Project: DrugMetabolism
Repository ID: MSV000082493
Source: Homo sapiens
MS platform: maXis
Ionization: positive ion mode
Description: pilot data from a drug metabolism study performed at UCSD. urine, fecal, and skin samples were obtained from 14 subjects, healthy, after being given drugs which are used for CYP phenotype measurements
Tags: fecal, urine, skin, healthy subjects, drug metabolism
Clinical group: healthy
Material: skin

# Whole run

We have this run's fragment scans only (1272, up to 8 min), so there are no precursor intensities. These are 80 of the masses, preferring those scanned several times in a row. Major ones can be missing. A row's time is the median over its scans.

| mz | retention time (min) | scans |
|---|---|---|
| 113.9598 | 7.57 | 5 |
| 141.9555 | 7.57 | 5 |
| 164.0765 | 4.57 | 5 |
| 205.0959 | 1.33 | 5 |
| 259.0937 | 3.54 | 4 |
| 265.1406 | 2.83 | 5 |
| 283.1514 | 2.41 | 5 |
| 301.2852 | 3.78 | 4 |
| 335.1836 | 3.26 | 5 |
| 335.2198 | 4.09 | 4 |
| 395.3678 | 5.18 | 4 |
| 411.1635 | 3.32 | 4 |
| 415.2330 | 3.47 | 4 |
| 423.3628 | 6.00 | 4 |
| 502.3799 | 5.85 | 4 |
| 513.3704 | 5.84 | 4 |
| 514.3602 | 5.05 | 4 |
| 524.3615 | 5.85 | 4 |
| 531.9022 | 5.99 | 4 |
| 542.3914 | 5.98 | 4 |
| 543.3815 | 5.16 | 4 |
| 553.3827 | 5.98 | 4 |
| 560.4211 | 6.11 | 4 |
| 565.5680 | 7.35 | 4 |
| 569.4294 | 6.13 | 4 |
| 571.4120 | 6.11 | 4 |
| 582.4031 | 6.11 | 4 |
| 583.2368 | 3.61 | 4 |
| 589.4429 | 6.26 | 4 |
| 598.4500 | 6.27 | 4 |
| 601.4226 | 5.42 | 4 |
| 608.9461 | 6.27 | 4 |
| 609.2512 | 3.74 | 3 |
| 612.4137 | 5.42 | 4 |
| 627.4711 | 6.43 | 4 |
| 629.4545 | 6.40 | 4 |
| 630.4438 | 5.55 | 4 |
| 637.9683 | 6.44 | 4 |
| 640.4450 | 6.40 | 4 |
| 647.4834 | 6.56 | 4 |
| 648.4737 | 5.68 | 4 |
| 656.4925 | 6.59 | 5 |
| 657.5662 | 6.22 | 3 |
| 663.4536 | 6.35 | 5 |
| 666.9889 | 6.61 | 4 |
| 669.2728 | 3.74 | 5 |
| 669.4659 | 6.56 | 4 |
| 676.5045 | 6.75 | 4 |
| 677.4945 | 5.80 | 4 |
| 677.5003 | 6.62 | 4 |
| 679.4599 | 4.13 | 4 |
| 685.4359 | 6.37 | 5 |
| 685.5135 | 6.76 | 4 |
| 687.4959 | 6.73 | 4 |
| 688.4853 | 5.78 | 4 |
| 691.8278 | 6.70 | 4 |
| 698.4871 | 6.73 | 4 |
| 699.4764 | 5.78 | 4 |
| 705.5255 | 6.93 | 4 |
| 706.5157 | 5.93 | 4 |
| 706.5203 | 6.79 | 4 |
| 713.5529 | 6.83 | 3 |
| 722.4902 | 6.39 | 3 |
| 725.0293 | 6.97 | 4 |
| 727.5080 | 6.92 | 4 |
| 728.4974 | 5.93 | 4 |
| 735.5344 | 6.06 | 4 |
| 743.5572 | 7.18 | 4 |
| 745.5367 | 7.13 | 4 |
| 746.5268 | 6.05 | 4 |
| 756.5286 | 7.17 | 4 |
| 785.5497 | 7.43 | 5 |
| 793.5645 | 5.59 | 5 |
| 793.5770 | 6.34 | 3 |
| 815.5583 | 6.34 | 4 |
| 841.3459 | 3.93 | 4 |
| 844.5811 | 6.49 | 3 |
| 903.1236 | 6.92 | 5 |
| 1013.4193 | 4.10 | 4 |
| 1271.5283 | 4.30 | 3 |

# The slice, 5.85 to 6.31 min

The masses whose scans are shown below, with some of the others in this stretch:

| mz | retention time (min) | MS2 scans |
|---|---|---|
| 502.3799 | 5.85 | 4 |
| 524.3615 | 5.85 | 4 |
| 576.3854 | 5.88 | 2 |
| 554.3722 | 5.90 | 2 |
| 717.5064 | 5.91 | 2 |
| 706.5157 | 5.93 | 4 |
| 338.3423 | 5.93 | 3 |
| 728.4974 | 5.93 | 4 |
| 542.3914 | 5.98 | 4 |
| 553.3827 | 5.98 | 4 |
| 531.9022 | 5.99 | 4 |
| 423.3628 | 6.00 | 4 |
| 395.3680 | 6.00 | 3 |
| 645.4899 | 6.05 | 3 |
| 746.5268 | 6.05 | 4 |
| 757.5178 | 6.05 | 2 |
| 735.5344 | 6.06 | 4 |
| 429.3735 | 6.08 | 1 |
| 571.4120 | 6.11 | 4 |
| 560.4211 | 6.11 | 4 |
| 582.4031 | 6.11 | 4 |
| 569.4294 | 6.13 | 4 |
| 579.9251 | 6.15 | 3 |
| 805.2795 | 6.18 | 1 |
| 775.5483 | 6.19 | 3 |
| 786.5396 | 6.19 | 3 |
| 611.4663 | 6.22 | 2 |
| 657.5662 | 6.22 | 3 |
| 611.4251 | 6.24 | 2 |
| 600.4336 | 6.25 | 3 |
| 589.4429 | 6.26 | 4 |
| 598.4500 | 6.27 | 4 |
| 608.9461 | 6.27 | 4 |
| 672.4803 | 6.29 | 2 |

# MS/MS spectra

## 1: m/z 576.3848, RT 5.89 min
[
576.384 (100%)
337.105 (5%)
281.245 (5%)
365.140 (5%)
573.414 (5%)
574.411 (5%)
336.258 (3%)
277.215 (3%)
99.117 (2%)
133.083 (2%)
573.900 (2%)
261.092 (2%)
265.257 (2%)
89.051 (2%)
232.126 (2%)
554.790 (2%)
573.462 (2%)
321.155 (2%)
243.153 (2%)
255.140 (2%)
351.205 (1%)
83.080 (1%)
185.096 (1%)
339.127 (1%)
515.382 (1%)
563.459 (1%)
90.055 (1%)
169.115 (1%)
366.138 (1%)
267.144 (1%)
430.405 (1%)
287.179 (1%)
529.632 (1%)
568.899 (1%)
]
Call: Fragments with one fitting formula: 99.117 C7H15+, 90.055 C3H8NO2+. No formula scored well. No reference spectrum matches.

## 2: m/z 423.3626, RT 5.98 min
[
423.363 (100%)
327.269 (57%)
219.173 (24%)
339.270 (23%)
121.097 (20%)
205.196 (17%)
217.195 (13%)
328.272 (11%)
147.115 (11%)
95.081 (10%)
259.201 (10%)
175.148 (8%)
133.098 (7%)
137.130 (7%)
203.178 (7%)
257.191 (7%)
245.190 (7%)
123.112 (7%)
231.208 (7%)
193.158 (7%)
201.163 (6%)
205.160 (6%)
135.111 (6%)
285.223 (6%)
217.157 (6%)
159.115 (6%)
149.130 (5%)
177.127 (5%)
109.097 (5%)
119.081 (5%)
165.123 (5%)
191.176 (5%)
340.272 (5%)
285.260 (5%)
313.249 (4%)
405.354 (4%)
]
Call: C30H47O+; most likely C30H46O as [M+H]+. No structure assigned. Confidence 0.84.
Annotated peaks:
137.130: C10H17+
147.115: C11H15+
149.130: C11H17+
159.115: C12H15+
175.148: C13H19+
177.127: C12H17O+
193.158: C13H21O+
201.163: C15H21+
203.178: C15H23+
205.196: C15H25+
217.157: C15H21O+
217.195: C16H25+
219.173: C15H23O+
231.208: C17H27+ (C13H20O lost)
245.190: C17H25O+ (C13H22 lost)
257.191: C18H25O+ (C12H22 lost)
285.223: C20H29O+ (C10H18 lost)
313.249: C22H33O+ (C8H14 lost)
327.269: C23H35O+ (C7H12 lost)
423.363: C30H47O+ (precursor)

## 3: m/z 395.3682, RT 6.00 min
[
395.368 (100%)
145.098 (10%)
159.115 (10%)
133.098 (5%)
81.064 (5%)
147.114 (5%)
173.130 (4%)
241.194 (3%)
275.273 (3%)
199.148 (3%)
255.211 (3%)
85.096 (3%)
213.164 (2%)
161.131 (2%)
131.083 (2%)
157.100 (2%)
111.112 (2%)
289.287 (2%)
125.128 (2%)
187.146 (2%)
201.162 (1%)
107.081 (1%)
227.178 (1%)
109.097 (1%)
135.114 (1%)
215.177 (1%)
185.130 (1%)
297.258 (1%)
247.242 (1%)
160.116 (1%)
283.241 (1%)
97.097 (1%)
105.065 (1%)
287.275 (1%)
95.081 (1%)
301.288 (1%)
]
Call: Ion formula probably C29H47+.

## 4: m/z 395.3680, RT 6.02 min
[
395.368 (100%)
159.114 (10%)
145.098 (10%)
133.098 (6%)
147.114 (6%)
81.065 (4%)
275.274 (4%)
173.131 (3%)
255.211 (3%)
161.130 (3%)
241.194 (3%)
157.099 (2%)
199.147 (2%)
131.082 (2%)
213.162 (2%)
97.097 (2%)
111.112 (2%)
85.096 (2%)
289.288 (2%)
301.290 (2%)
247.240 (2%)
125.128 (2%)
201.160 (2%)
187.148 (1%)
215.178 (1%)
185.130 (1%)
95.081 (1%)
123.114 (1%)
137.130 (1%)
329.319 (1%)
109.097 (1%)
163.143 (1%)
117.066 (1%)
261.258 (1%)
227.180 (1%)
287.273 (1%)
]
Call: Ion formula probably C29H47+. This scan alone may not settle the call.

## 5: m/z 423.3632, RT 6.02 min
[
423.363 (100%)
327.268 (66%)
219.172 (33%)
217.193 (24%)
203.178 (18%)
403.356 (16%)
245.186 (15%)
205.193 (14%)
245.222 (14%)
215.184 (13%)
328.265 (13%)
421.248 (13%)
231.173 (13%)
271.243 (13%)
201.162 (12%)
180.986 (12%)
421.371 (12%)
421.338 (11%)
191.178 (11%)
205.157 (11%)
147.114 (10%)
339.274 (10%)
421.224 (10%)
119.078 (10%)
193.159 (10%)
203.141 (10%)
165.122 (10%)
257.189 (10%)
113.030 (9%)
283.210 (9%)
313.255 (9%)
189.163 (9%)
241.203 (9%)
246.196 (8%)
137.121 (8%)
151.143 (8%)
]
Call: C30H47O+; most likely C30H46O as [M+H]+. No structure assigned. This scan alone may not settle the call. Confidence 0.79.
Annotated peaks:
189.163: C14H21+
191.178: C14H23+
193.159: C13H21O+
201.162: C15H21+
203.141: C14H19O+
203.178: C15H23+
205.157: C14H21O+
205.193: C15H25+
217.193: C16H25+
219.172: C15H23O+
231.173: C16H23O+ (C14H24 lost)
245.186: C17H25O+ (C13H22 lost)
257.189: C18H25O+ (C12H22 lost)
271.243: C20H31+ (C10H16O lost)
327.268: C23H35O+ (C7H12 lost)
423.363: C30H47O+ (precursor)

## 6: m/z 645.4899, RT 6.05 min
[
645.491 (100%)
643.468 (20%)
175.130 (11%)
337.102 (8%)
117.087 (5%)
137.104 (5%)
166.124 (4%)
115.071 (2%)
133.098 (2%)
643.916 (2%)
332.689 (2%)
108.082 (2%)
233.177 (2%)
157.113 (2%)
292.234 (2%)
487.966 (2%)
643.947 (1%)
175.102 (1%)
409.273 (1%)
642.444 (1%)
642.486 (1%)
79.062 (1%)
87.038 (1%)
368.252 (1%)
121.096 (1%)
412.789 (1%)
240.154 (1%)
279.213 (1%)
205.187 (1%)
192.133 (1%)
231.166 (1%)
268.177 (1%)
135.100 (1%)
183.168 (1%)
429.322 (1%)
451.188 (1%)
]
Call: Ion formula C34H70NaO9+; adduct and structure open. Another ion of the same compound would help confirm this.

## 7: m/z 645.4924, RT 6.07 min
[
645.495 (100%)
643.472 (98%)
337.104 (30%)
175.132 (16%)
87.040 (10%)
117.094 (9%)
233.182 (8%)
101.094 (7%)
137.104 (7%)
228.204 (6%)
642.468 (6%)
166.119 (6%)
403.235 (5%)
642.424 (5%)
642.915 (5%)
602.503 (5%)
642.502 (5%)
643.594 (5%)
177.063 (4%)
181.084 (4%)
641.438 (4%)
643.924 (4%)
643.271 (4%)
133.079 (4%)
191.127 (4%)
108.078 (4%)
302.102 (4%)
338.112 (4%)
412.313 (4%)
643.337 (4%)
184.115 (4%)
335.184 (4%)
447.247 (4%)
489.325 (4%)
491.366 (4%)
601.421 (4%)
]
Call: Ion formula C34H70NaO9+; adduct and structure open. Another ion of the same compound would help confirm this.

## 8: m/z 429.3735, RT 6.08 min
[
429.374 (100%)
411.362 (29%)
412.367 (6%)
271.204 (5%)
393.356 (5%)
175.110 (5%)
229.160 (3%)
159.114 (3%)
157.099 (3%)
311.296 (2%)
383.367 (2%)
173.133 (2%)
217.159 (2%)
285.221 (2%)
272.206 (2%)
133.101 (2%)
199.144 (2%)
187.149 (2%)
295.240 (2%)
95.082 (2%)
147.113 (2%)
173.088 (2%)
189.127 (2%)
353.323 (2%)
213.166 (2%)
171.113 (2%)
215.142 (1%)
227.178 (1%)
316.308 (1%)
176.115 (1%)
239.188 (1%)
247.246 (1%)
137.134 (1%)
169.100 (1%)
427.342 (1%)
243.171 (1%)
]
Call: Ion formula C29H49O2+; adduct and structure open. Confidence 1.00.
Annotated peaks:
133.101: C10H13+
157.099: C12H13+
169.100: C13H13+
173.133: C13H17+
175.110: C12H15O+
187.149: C14H19+
189.127: C13H17O+
215.142: C15H19O+
217.159: C15H21O+
227.178: C17H23+
229.160: C16H21O+
243.171: C17H23O+ (C12H26O lost)
271.204: C19H27O+ (C10H22O lost)
285.221: C20H29O+ (C9H20O lost)
311.296: C20H39O2+ (C9H10 lost)
383.367: C28H47+ (CH2O2 lost)
411.362: C29H47O+ (H2O lost)
429.374: C29H49O2+ (precursor)

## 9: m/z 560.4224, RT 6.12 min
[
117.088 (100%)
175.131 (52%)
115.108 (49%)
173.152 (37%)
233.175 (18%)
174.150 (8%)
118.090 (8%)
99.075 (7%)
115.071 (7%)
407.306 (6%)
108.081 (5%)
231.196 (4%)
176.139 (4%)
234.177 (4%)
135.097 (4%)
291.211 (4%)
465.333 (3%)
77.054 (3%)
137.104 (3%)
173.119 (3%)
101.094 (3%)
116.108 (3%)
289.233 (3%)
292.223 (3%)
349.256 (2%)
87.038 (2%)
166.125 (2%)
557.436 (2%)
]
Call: Fragments with one fitting formula: 174.150 C9H20NO2+, 108.081 C7H10N+. No formula scored well. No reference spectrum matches.

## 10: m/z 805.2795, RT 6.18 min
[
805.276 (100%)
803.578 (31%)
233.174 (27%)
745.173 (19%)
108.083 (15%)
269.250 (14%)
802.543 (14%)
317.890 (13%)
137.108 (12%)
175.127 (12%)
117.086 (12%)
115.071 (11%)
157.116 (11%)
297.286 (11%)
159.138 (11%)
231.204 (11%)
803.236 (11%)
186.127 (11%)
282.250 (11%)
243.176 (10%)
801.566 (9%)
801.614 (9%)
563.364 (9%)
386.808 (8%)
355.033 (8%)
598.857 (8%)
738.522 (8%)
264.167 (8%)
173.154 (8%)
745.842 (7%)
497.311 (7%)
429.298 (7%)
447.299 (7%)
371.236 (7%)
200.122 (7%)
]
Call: Fragments with one fitting formula: 173.154 C10H21O2+, 137.108 C8H13N2+. No formula scored well. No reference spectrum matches.

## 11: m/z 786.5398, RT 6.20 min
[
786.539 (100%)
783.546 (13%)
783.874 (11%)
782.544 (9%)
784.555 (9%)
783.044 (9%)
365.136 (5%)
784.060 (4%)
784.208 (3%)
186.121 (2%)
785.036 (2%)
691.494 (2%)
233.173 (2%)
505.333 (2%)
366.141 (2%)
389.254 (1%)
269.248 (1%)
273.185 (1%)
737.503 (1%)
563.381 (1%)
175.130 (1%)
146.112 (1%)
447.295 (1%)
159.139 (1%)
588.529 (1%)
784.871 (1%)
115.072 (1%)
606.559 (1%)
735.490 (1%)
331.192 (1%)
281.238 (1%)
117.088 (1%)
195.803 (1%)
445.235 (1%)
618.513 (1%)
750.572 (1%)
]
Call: Ion formula probably C46H77NO7P+. Another ion of the same compound would help confirm this.

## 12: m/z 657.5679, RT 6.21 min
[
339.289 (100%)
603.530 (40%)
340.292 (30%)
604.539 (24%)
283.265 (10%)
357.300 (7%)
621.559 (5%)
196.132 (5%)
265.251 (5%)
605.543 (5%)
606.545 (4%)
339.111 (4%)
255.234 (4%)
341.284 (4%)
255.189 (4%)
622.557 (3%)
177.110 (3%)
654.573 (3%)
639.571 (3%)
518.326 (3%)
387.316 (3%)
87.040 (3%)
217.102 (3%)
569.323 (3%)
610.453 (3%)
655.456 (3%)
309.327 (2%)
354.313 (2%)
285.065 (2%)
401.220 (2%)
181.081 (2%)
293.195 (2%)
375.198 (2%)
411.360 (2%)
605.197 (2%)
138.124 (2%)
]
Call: Ion formula probably C39H77O7+.
Annotated peaks:
265.251: C18H33O+
283.265: C18H35O2+
339.289: C21H39O3+
357.300: C21H41O4+
603.530: C39H71O4+ (3 H2O lost)

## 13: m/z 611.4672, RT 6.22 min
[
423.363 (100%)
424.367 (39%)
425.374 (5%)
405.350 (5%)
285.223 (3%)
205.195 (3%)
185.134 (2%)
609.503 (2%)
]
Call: C39H63O5+; most likely C39H62O5 as [M+H]+. No structure assigned. Confidence 0.88. Likely class: Prenol lipids.
Annotated peaks:
405.350: C30H45+
423.363: C30H47O+ (C9H16O4 lost)
425.374: C30H49O+ (C9H14O4 lost)

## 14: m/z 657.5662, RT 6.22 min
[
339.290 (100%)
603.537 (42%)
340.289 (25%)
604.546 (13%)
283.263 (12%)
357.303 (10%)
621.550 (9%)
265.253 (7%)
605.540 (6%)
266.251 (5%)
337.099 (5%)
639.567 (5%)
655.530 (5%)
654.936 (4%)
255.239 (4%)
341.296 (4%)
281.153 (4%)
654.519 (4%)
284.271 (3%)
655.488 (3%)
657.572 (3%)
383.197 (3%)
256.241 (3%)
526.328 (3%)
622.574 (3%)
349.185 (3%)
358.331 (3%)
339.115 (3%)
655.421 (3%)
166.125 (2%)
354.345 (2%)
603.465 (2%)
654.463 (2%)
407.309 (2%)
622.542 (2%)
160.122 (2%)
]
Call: Ion formula probably C39H77O7+.
Annotated peaks:
265.253: C18H33O+
283.263: C18H35O2+
339.290: C21H39O3+
603.537: C39H71O4+ (3 H2O lost)

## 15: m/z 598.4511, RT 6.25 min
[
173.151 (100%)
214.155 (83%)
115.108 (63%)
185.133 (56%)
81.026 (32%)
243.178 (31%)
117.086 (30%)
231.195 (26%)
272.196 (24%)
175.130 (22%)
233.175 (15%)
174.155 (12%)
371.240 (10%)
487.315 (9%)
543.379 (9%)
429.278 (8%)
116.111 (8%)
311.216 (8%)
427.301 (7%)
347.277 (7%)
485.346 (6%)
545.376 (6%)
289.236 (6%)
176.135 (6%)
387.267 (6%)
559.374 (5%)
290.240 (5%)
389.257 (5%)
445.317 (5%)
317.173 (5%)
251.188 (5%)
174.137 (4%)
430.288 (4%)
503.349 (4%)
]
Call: Ion formula probably C30H64NO10+. This scan alone may not settle the call. Some main peaks are unassigned, so the spectrum may be mixed.

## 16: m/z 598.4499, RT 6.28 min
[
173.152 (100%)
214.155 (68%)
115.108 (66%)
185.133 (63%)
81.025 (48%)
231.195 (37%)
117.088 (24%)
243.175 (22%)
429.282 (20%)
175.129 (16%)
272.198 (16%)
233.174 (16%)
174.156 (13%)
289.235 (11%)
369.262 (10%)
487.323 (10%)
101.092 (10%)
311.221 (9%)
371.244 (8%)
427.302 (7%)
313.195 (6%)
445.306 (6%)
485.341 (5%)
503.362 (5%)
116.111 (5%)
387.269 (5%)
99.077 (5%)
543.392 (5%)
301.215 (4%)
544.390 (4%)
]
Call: C30H64NO10+; most likely C30H60O10 as [M+NH4]+. No structure assigned. Confidence 0.75.
Annotated peaks:
173.152: C10H21O2+
185.133: C14H17+
231.195: C13H27O3+
233.174: C12H25O4+
243.175: C17H23O+
272.198: C18H26NO+
289.235: C16H33O4+
301.215: C20H29O2+
311.221: C18H31O4+
485.341: C27H49O7+

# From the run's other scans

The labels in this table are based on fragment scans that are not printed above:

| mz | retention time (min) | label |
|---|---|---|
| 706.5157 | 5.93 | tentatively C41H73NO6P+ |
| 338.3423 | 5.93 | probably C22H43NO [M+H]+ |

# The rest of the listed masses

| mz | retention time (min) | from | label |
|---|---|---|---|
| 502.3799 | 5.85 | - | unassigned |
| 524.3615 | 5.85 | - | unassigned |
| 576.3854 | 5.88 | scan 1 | unassigned |
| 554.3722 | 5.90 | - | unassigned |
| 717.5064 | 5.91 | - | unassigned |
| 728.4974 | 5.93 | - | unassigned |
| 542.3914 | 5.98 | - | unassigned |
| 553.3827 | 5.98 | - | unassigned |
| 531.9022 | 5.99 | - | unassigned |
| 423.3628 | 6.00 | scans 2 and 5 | probably C30H46O [M+H]+ |
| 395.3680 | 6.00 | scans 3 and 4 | tentatively C29H47+ |
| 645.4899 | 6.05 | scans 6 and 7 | probably C34H70NaO9+ |
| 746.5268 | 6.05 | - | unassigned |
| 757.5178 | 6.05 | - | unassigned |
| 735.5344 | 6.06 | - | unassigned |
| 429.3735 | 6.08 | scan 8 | C29H49O2+ |
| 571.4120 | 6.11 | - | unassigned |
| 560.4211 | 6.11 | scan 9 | unassigned |
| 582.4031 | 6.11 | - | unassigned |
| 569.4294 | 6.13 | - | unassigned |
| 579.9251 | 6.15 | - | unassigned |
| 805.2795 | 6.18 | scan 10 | unassigned |
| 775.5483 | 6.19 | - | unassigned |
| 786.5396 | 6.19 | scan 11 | tentatively C46H77NO7P+ |
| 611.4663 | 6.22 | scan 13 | probably C39H62O5 [M+H]+ |
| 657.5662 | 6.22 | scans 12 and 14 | tentatively C39H77O7+ |
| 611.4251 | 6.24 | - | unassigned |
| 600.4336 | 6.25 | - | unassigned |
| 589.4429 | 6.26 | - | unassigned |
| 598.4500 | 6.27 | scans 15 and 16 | probably C30H60O10 [M+NH4]+ |
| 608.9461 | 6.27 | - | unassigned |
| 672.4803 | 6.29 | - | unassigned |